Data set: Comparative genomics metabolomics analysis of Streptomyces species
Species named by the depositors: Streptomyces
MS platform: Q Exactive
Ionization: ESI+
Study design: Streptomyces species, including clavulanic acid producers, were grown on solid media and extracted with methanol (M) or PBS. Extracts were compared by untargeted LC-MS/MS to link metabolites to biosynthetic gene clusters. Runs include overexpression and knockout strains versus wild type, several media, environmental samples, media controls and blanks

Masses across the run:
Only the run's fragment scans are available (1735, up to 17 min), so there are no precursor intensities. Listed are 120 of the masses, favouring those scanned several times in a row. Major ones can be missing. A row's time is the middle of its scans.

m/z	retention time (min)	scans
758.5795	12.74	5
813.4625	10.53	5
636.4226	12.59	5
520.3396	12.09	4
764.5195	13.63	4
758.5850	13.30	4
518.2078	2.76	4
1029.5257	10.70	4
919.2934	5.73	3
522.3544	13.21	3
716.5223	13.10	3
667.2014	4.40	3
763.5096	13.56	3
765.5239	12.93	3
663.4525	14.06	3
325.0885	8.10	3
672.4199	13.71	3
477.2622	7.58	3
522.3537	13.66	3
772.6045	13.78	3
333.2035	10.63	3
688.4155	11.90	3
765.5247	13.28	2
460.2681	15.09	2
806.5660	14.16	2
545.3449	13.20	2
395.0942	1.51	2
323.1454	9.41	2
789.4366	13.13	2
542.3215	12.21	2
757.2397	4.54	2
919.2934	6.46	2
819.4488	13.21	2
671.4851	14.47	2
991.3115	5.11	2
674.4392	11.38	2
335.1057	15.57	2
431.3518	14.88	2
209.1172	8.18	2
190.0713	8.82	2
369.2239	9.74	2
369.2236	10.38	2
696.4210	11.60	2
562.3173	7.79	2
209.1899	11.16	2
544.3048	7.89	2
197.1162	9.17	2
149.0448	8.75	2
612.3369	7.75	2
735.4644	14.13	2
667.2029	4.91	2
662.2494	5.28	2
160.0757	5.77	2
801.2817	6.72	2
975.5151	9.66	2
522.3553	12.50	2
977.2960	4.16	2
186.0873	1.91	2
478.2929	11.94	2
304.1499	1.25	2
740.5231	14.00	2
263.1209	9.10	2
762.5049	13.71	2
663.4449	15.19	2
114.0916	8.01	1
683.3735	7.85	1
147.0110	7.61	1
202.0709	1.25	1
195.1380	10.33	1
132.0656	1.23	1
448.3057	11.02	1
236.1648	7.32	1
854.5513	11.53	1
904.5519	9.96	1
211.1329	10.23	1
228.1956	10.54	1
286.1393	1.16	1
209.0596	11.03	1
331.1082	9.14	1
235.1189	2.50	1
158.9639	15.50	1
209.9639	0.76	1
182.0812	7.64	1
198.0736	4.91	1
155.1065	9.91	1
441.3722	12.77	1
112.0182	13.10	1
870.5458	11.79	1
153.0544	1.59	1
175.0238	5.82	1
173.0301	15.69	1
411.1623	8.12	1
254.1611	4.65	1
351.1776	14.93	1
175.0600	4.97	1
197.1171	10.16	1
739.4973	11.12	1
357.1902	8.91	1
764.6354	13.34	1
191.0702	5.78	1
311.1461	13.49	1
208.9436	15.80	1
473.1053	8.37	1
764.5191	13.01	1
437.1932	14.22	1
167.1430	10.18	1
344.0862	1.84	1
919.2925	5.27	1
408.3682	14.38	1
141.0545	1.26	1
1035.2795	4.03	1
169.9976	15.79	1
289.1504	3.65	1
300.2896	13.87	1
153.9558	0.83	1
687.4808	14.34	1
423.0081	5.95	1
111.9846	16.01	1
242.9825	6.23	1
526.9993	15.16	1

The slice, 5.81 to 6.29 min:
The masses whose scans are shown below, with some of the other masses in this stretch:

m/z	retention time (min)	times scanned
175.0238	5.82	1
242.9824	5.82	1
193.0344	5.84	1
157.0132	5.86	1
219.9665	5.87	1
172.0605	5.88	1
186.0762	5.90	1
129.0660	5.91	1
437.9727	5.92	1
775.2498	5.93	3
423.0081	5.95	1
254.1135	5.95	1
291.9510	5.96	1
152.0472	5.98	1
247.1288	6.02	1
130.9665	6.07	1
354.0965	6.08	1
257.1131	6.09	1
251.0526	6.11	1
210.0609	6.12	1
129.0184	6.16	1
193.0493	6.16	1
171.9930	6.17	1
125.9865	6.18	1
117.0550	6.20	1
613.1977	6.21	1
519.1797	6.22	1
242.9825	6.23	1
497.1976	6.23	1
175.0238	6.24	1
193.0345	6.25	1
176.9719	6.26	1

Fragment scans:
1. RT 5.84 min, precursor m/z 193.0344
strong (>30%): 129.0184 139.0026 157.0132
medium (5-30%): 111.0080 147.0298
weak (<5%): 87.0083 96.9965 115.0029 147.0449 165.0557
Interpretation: [M+H]+, C6H8O7, O=C(O)CC(O)(CC(=O)O)C(=O)O, Citric acid [level 2]. Belongs to Carboxylic acids and derivatives.
Peak formulas, by exact mass:
111.0080: C5H3O3+
115.0029: C4H3O4+ loss of C2H6O3
129.0184: C5H5O4+ loss of CH2O2 + H2O
147.0298: C5H7O5+ loss of CH2O2
157.0132: C6H5O5+ loss of 2 H2O

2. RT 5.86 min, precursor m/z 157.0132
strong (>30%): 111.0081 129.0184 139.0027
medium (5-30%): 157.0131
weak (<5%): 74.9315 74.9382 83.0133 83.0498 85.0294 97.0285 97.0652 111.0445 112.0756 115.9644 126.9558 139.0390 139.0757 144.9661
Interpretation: Elutes with scan 1, and the two masses fit one molecule, C6H8O7, as [M+H]+ there and [M+H-2H2O]+ here. The ion is then C6H5O5+.
Peak formulas, by exact mass:
111.0081: C5H3O3+ loss of CH2O2
129.0184: C5H5O4+ loss of CO
157.0131: C6H5O5+ precursor

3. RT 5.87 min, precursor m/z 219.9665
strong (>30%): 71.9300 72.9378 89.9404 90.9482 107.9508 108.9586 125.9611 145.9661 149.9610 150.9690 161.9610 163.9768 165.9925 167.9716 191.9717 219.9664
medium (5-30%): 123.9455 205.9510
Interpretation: Likely inorganic or metal-containing ion. (p = 0.80)

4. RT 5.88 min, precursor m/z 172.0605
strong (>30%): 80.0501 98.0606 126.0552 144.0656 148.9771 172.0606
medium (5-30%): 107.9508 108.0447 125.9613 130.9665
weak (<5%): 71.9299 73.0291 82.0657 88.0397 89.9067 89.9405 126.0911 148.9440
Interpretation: Ion formula C7H10NO4+; adduct and structure open. (p = 0.97).
Peak formulas, by exact mass:
80.0501: C5H6N+ loss of C2H4O4
82.0657: C5H8N+ loss of C2H2O4
98.0606: C5H8NO+ loss of C2H2O3
108.0447: C6H6NO+ loss of CH2O2 + H2O
126.0552: C6H8NO2+ loss of CH2O2
144.0656: C6H10NO3+ loss of CO
172.0606: C7H10NO4+ precursor

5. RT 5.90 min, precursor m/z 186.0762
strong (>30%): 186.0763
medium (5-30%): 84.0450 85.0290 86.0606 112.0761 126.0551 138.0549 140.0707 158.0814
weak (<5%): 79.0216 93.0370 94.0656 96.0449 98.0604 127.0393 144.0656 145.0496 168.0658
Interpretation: Best formula C8H11NO4 as [M+H]+; not identified further.
Peak formulas, by exact mass:
84.0450: C4H6NO+
85.0290: C4H5O2+
86.0606: C4H8NO+
94.0656: C6H8N+ loss of C2H4O4
96.0449: C5H6NO+ loss of C3H6O3
98.0604: C5H8NO+ loss of C3H4O3
112.0761: C6H10NO+ loss of C2H2O3
126.0551: C6H8NO2+ loss of C2H4O2
127.0393: C6H7O3+ loss of C2H5NO
138.0549: C7H8NO2+ loss of CH4O2
140.0707: C7H10NO2+ loss of CH2O2
144.0656: C6H10NO3+ loss of C2H2O
145.0496: C6H9O4+ loss of C2H3N
158.0814: C7H12NO3+ loss of CO
168.0658: C8H10NO3+ loss of H2O
186.0763: C8H12NO4+ precursor

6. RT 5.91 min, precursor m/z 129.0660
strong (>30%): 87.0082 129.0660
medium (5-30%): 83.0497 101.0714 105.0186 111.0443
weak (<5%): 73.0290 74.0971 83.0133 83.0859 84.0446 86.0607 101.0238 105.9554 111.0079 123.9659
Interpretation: Ion formula C5H9N2O2+; adduct and structure open. A better scan would help confirm this.

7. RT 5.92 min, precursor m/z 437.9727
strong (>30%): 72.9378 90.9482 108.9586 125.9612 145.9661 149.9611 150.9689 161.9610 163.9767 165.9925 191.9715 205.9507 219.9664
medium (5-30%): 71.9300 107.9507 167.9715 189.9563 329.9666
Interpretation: Likely inorganic or metal-containing ion. (p = 0.80)

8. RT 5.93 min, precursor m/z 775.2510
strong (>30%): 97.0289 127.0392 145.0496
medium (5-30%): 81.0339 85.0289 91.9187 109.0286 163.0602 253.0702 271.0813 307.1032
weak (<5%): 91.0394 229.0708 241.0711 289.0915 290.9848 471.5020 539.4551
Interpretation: Best ion formula, uncertain: C30H47O23+. (p = 0.64).
Peak formulas, by exact mass:
81.0339: C5H5O+
85.0289: C4H5O2+
91.0394: C3H7O3+
97.0289: C5H5O2+
109.0286: C6H5O2+
127.0392: C6H7O3+
145.0496: C6H9O4+
163.0602: C6H11O5+
241.0711: C11H13O6+
271.0813: C12H15O7+
307.1032: C12H19O9+
Ranked candidates:
18% OCC1OC(OC2C3COC2C(O)C(OC2C(O)C(CO)OC(OC4C5COC4C(O)C(O)O5)C2O)O3)C(O)C(OC2OC3COC(C3O)C2O)C1O as [M+H]+
5% OCC1OC(OC2C3COC2C(O)C(OC2C(O)C(CO)OC(OC4C5COC4C(O)C(OC4C(O)C(O)OC(CO)C4O)O5)C2O)O3)C(O)C(O)C1O as [M+H-H2O]+
77% something else

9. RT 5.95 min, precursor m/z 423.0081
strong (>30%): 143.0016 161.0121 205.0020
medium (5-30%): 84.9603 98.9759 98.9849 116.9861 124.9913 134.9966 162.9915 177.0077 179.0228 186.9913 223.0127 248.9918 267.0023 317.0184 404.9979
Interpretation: Likely metal adduct ion. (p = 0.62)

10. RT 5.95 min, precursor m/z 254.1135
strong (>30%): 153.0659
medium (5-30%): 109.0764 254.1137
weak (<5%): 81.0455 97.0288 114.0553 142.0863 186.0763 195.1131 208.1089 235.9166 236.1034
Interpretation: Likely formula C11H15N3O4 ([M+H]+, ion C11H16N3O4+). (p = 0.81). Likely class: Carboxylic acids and derivatives.
Peak formulas, by exact mass:
109.0764: C6H9N2+
153.0659: C7H9N2O2+
254.1137: C11H16N3O4+ precursor

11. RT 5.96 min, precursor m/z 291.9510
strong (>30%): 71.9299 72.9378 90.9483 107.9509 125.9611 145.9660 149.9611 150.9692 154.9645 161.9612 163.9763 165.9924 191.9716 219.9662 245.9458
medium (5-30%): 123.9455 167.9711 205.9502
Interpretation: Likely inorganic or metal-containing ion. (p = 0.80)

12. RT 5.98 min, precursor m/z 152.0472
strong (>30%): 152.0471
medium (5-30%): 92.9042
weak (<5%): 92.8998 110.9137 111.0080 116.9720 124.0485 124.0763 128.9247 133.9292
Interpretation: Low-mass fragments fit 111.0080 C5H3O3+.

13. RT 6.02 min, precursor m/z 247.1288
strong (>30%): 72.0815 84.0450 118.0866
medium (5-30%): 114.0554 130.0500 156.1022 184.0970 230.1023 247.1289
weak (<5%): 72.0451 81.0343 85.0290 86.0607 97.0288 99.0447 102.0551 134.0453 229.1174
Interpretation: [M+H]+ of C10H18N2O5; a weak lead is gamma-glutamylvaline, CC(C)C(NC(=O)CCC(N)C(=O)O)C(=O)O or something close to it. (p = 0.52). Likely class: Carboxylic acids and derivatives.
Peak formulas, by exact mass:
72.0815: C4H10N+
84.0450: C4H6NO+
85.0290: C4H5O2+
114.0554: C5H8NO2+
118.0866: C5H12NO2+
130.0500: C5H8NO3+
156.1022: C8H14NO2+ loss of C2H5NO3
184.0970: C9H14NO3+ loss of CH5NO2
230.1023: C10H16NO5+ loss of NH3
247.1289: C10H19N2O5+ precursor
Ranked candidates for C10H18N2O5 [M+H]+:
41% gamma-glutamylvaline, CC(C)C(NC(=O)CCC(N)C(=O)O)C(=O)O
4% 2-amino-5-[[(1S)-1-carboxybutyl]amino]-5-oxopentanoic acid, CCCC(NC(=O)CCC(N)C(=O)O)C(=O)O
55% something else

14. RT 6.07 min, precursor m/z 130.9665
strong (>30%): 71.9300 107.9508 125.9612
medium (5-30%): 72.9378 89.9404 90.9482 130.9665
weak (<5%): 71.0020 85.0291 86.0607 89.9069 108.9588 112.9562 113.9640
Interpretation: Likely inorganic or metal-containing ion. (p = 0.80)

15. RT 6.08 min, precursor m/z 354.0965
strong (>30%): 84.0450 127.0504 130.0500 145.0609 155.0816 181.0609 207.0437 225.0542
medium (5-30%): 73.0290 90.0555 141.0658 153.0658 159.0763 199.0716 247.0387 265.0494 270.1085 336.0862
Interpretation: Candidate ion formulas, none certain: C11H20N3O8S+, score 0.80. If right, neutral C11H19N3O8S, [M+H]+. Under C11H20N3O8S+: peaks explained: 336.0862 C11H18N3O7S+, 270.1085 C11H16N3O5+, 265.0494 C8H13N2O6S+, 247.0387 C8H11N2O5S+, 225.0542 C6H13N2O5S+, 207.0437 C6H11N2O4S+, 199.0716 C8H11N2O4+, 181.0609 C8H9N2O3+, 159.0763 C6H11N2O3+, 155.0816 C7H11N2O2+, 153.0658 C7H9N2O2+, 145.0609 C5H9N2O3+, 141.0658 C6H9N2O2+, 130.0500 C5H8NO3+, 127.0504 C5H7N2O2+, 90.0555 C3H8NO2+, 84.0450 C4H6NO+, 73.0290 C3H5O2+. Neutral losses: H2O to 336.0862, C5H7NO3 to 225.0542.

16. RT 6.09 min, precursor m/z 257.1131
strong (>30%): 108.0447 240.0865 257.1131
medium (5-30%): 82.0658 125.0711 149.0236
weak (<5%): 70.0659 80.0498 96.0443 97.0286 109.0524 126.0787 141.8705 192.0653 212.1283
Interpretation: Likely formula C11H16N2O5 ([M+H]+, ion C11H17N2O5+). (p = 0.90).
Peak formulas, by exact mass:
82.0658: C5H8N+
97.0286: C5H5O2+
108.0447: C6H6NO+
125.0711: C6H9N2O+
149.0236: C8H5O3+
240.0865: C11H14NO5+ loss of NH3
257.1131: C11H17N2O5+ precursor
Ranked candidates for C11H16N2O5 [M+H]+:
35% 1-(beta-Ribofuranosyl)-1,4-dihydronicotinamide, NC(=O)C1=CN(C2OC(CO)C(O)C2O)C=CC1
3% NC(=O)C1=CN(C2(O)COC(CO)C2O)C=CC1
62% something else

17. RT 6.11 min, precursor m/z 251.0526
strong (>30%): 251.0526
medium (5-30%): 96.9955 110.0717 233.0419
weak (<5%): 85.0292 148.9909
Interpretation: Neutral losses: H2O to 233.0419. Low-mass fragments fit 110.0717 C5H8N3+, 85.0292 C4H5O2+.

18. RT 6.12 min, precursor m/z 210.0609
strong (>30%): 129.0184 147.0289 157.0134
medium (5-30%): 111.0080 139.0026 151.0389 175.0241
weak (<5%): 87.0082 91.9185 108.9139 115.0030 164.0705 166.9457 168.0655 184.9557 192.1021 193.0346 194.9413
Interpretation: Level 2: Citric acid | C6H8O7 | [M+NH4]+ | O=C(O)CC(O)(CC(=O)O)C(=O)O. Belongs to Carboxylic acids and derivatives.
Peak formulas, by exact mass:
87.0082: C3H3O3+
111.0080: C5H3O3+
115.0030: C4H3O4+
129.0184: C5H5O4+
147.0289: C5H7O5+ loss of CH5NO2
157.0134: C6H5O5+ loss of 2 H2O + NH3
175.0241: C6H7O6+ loss of H2O + NH3
193.0346: C6H9O7+ loss of NH3

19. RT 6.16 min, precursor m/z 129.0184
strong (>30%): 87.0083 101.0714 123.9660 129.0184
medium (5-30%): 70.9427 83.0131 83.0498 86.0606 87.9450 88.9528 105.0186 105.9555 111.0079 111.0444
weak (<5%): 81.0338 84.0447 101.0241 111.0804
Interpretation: Ion formula C5H5O4+; adduct and structure open. Possibly formed in the source.

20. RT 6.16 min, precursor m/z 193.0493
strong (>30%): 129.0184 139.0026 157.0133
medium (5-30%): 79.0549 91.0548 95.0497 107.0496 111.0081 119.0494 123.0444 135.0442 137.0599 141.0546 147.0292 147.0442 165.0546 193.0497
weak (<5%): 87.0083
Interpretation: Ion formula C10H9O4+; adduct and structure open. (p = 0.94).
Peak formulas, by exact mass:
79.0549: C6H7+
87.0083: C3H3O3+
91.0548: C7H7+
95.0497: C6H7O+ loss of C4H2O3
107.0496: C7H7O+ loss of C3H2O3
111.0081: C5H3O3+ loss of C5H6O
119.0494: C8H7O+ loss of C2H2O3
123.0444: C7H7O2+ loss of C3H2O2
129.0184: C5H5O4+ loss of C5H4
135.0442: C8H7O2+ loss of C2H2O2
137.0599: C8H9O2+ loss of C2O2
147.0442: C9H7O2+ loss of CH2O2
165.0546: C9H9O3+ loss of CO
193.0497: C10H9O4+ precursor

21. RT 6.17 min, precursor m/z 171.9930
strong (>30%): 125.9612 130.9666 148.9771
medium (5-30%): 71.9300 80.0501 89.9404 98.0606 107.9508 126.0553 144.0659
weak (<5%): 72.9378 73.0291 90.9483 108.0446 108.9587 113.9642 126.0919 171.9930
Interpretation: Probably not a sample metabolite as such: iron adduct ion, FeC4H8N2O2+. (p = 0.91)

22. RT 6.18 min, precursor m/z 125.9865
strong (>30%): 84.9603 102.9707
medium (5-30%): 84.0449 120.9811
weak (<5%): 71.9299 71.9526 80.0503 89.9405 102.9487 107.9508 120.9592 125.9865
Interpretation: Probably not a sample metabolite as such: calcium adduct ion, CaC3H4NO2+. (p = 0.65)

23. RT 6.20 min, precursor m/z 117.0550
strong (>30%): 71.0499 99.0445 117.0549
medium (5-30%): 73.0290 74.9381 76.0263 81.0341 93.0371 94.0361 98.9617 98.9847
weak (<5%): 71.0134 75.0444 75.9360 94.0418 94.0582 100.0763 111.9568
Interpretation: Likely formula C5H8O3 ([M+H]+, ion C5H9O3+). (p = 0.72).
Peak formulas, by exact mass:
71.0134: C3H3O2+ loss of C2H6O
71.0499: C4H7O+ loss of CH2O2
73.0290: C3H5O2+ loss of C2H4O
81.0341: C5H5O+ loss of 2 H2O
99.0445: C5H7O2+ loss of H2O
117.0549: C5H9O3+ precursor

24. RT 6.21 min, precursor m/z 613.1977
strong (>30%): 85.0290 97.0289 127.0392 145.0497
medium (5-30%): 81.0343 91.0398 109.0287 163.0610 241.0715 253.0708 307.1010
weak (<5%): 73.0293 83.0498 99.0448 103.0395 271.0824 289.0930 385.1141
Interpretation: Best ion formula, uncertain: C24H37O18+. (p = 0.83).
Peak formulas, by exact mass:
81.0343: C5H5O+
85.0290: C4H5O2+
91.0398: C3H7O3+
97.0289: C5H5O2+
99.0448: C5H7O2+
109.0287: C6H5O2+
127.0392: C6H7O3+
145.0497: C6H9O4+
163.0610: C6H11O5+
241.0715: C11H13O6+
253.0708: C12H13O6+

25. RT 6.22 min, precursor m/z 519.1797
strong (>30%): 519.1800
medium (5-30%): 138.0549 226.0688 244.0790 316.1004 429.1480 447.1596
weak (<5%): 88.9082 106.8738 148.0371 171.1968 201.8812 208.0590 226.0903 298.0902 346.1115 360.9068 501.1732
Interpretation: [M+Na]+ of C19H32N2O13, probably (NAG)(NAM)-None, CC(=O)NC1C(OC2C(CO)OC(O)C(NC(C)=O)C2OC(C)C(=O)O)OC(CO)C(O)C1O. (p = 0.74). Likely class: Organooxygen compounds.
Peak formulas, by exact mass:
138.0549: C7H8NO2+
148.0371: C6H7NNaO2+
208.0590: C8H11NNaO4+
226.0688: C8H13NNaO5+
244.0790: C8H15NNaO6+
298.0902: C11H17NNaO7+
316.1004: C11H19NNaO8+
346.1115: C12H21NNaO9+
447.1596: C16H28N2NaO11+ loss of C3H4O2
519.1800: C19H32N2NaO13+ precursor
Ranked candidates for C19H32N2O13 [M+Na]+:
74% (NAG)(NAM)-None, CC(=O)NC1C(OC2C(CO)OC(O)C(NC(C)=O)C2OC(C)C(=O)O)OC(CO)C(O)C1O
10% CC(=O)NC(C=O)C(OC(C)C(=O)O)C(OC1OC(CO)C(O)C(O)C1NC(C)=O)C(O)CO
3% beta-MurNAc-(1->4)-GlcpNAc, CC(=O)NC1C(O)OC(CO)C(OC2OC(CO)C(O)C(OC(C)C(=O)O)C2NC(C)=O)C1O
13% something else

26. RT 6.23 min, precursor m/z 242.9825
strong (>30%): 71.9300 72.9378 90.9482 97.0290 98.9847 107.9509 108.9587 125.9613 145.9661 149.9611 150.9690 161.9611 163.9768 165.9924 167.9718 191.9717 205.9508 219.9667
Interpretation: Likely inorganic or metal-containing ion. (p = 0.80)

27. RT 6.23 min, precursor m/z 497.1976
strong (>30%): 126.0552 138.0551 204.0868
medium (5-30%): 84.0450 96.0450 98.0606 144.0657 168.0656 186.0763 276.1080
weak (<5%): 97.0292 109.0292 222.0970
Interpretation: Appears at about the same time as scan 25, and the two masses fit one molecule, C19H32N2O13, as [M+Na]+ there and [M+H]+ here. Level 2: (NAG)(NAM)-None | C19H32N2O13 | [M+H]+ | N(C(C)=O)C1C(OC2C(CO)OC(O)C(NC(C)=O)C2OC(C)C(=O)O)OC(CO)C(O)C1O. Class: Organic oxygen compounds / Organooxygen compounds.
Peak formulas, by exact mass:
84.0450: C4H6NO+
98.0606: C5H8NO+
126.0552: C6H8NO2+
138.0551: C7H8NO2+
144.0657: C6H10NO3+
168.0656: C8H10NO3+
186.0763: C8H12NO4+
204.0868: C8H14NO5+ HexNAc oxonium
276.1080: C11H18NO7+ (*C1C(CO)OC(O)C(NC(C)=O)C1OC(C)C(=O)O)

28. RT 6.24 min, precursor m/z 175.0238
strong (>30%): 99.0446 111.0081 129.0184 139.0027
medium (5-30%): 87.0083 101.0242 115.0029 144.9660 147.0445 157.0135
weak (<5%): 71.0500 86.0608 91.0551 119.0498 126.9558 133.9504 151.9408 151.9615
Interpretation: Ion formula C6H7O6+; adduct and structure open. (p = 1.00).
Peak formulas, by exact mass:
87.0083: C3H3O3+ loss of C3H4O3
101.0242: C4H5O3+ loss of C2H2O3
111.0081: C5H3O3+ loss of CH2O2 + H2O
115.0029: C4H3O4+ loss of C2H4O2
129.0184: C5H5O4+ loss of CH2O2
157.0135: C6H5O5+ loss of H2O

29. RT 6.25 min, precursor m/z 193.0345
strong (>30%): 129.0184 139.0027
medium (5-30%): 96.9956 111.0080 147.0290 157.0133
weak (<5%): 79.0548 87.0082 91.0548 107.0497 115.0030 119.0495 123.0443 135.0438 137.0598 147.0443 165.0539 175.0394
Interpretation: [M+H]+ of Citric acid (C6H8O7); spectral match. O=C(O)CC(O)(CC(=O)O)C(=O)O. (Carboxylic acids and derivatives).
Peak formulas, by exact mass:
111.0080: C5H3O3+
115.0030: C4H3O4+ loss of C2H6O3
129.0184: C5H5O4+ loss of CH2O2 + H2O
147.0290: C5H7O5+ loss of CH2O2
157.0133: C6H5O5+ loss of 2 H2O

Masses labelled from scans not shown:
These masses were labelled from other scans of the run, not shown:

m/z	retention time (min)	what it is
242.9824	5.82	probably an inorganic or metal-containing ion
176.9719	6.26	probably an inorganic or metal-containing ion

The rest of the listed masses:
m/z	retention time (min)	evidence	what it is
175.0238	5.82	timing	probably [M+H-H2O]+ of the molecule that gives 193.0344 (putatively Citric acid)
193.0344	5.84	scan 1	putatively Citric acid, C6H8O7 [M+H]+
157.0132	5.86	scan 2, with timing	probably [M+H-2H2O]+ of the molecule that gives 193.0344 (putatively Citric acid)
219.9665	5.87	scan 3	probably an inorganic or metal-containing ion
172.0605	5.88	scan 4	C7H10NO4+
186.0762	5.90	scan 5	probably C8H11NO4 [M+H]+
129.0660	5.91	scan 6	probably C5H9N2O2+
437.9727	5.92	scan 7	probably an inorganic or metal-containing ion
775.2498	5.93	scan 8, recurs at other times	tentatively C30H47O23+ (perhaps background, or a peak's tail)
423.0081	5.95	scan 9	probably a metal adduct ion
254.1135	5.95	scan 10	probably C11H15N3O4 [M+H]+
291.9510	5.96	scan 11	probably an inorganic or metal-containing ion
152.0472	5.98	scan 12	unknown
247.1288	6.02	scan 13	tentatively gamma-glutamylvaline or an isomer, C10H18N2O5 [M+H]+
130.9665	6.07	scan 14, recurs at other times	probably an inorganic or metal-containing ion (perhaps background, or a peak's tail)
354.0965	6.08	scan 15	unknown
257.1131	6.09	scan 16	probably C11H16N2O5 [M+H]+
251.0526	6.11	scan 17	unknown
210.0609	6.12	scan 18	putatively Citric acid, C6H8O7 [M+NH4]+
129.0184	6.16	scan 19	probably C5H5O4+
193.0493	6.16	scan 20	C10H9O4+
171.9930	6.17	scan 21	probably an iron adduct ion
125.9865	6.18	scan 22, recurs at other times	probably a calcium adduct ion (perhaps background, or a peak's tail)
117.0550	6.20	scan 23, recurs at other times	probably C5H8O3 [M+H]+ (perhaps background, or a peak's tail)
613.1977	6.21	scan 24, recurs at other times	tentatively C24H37O18+ (perhaps background, or a peak's tail)
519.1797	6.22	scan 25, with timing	probably [M+Na]+ of the molecule that gives 497.1976 (putatively (NAG)(NAM)-None)
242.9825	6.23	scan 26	probably an inorganic or metal-containing ion
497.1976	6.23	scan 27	putatively (NAG)(NAM)-None, C19H32N2O13 [M+H]+
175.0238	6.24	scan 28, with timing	probably [M+H-H2O]+ of the molecule that gives 193.0345 (putatively Citric acid)
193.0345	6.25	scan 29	putatively Citric acid, C6H8O7 [M+H]+

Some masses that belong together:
- At 5.84 min, 3 masses probably come from one molecule, putatively Citric acid (C6H8O7): 193.0344 [M+H]+, 175.0238 [M+H-H2O]+ and 157.0132 [M+H-2H2O]+.
- At 6.23 min, 2 masses probably come from one molecule, putatively (NAG)(NAM)-None (C19H32N2O13): 497.1976 [M+H]+ and 519.1797 [M+Na]+.
- At 6.25 min, 2 masses probably come from one molecule, putatively Citric acid (C6H8O7): 193.0345 [M+H]+ and 175.0238 [M+H-H2O]+.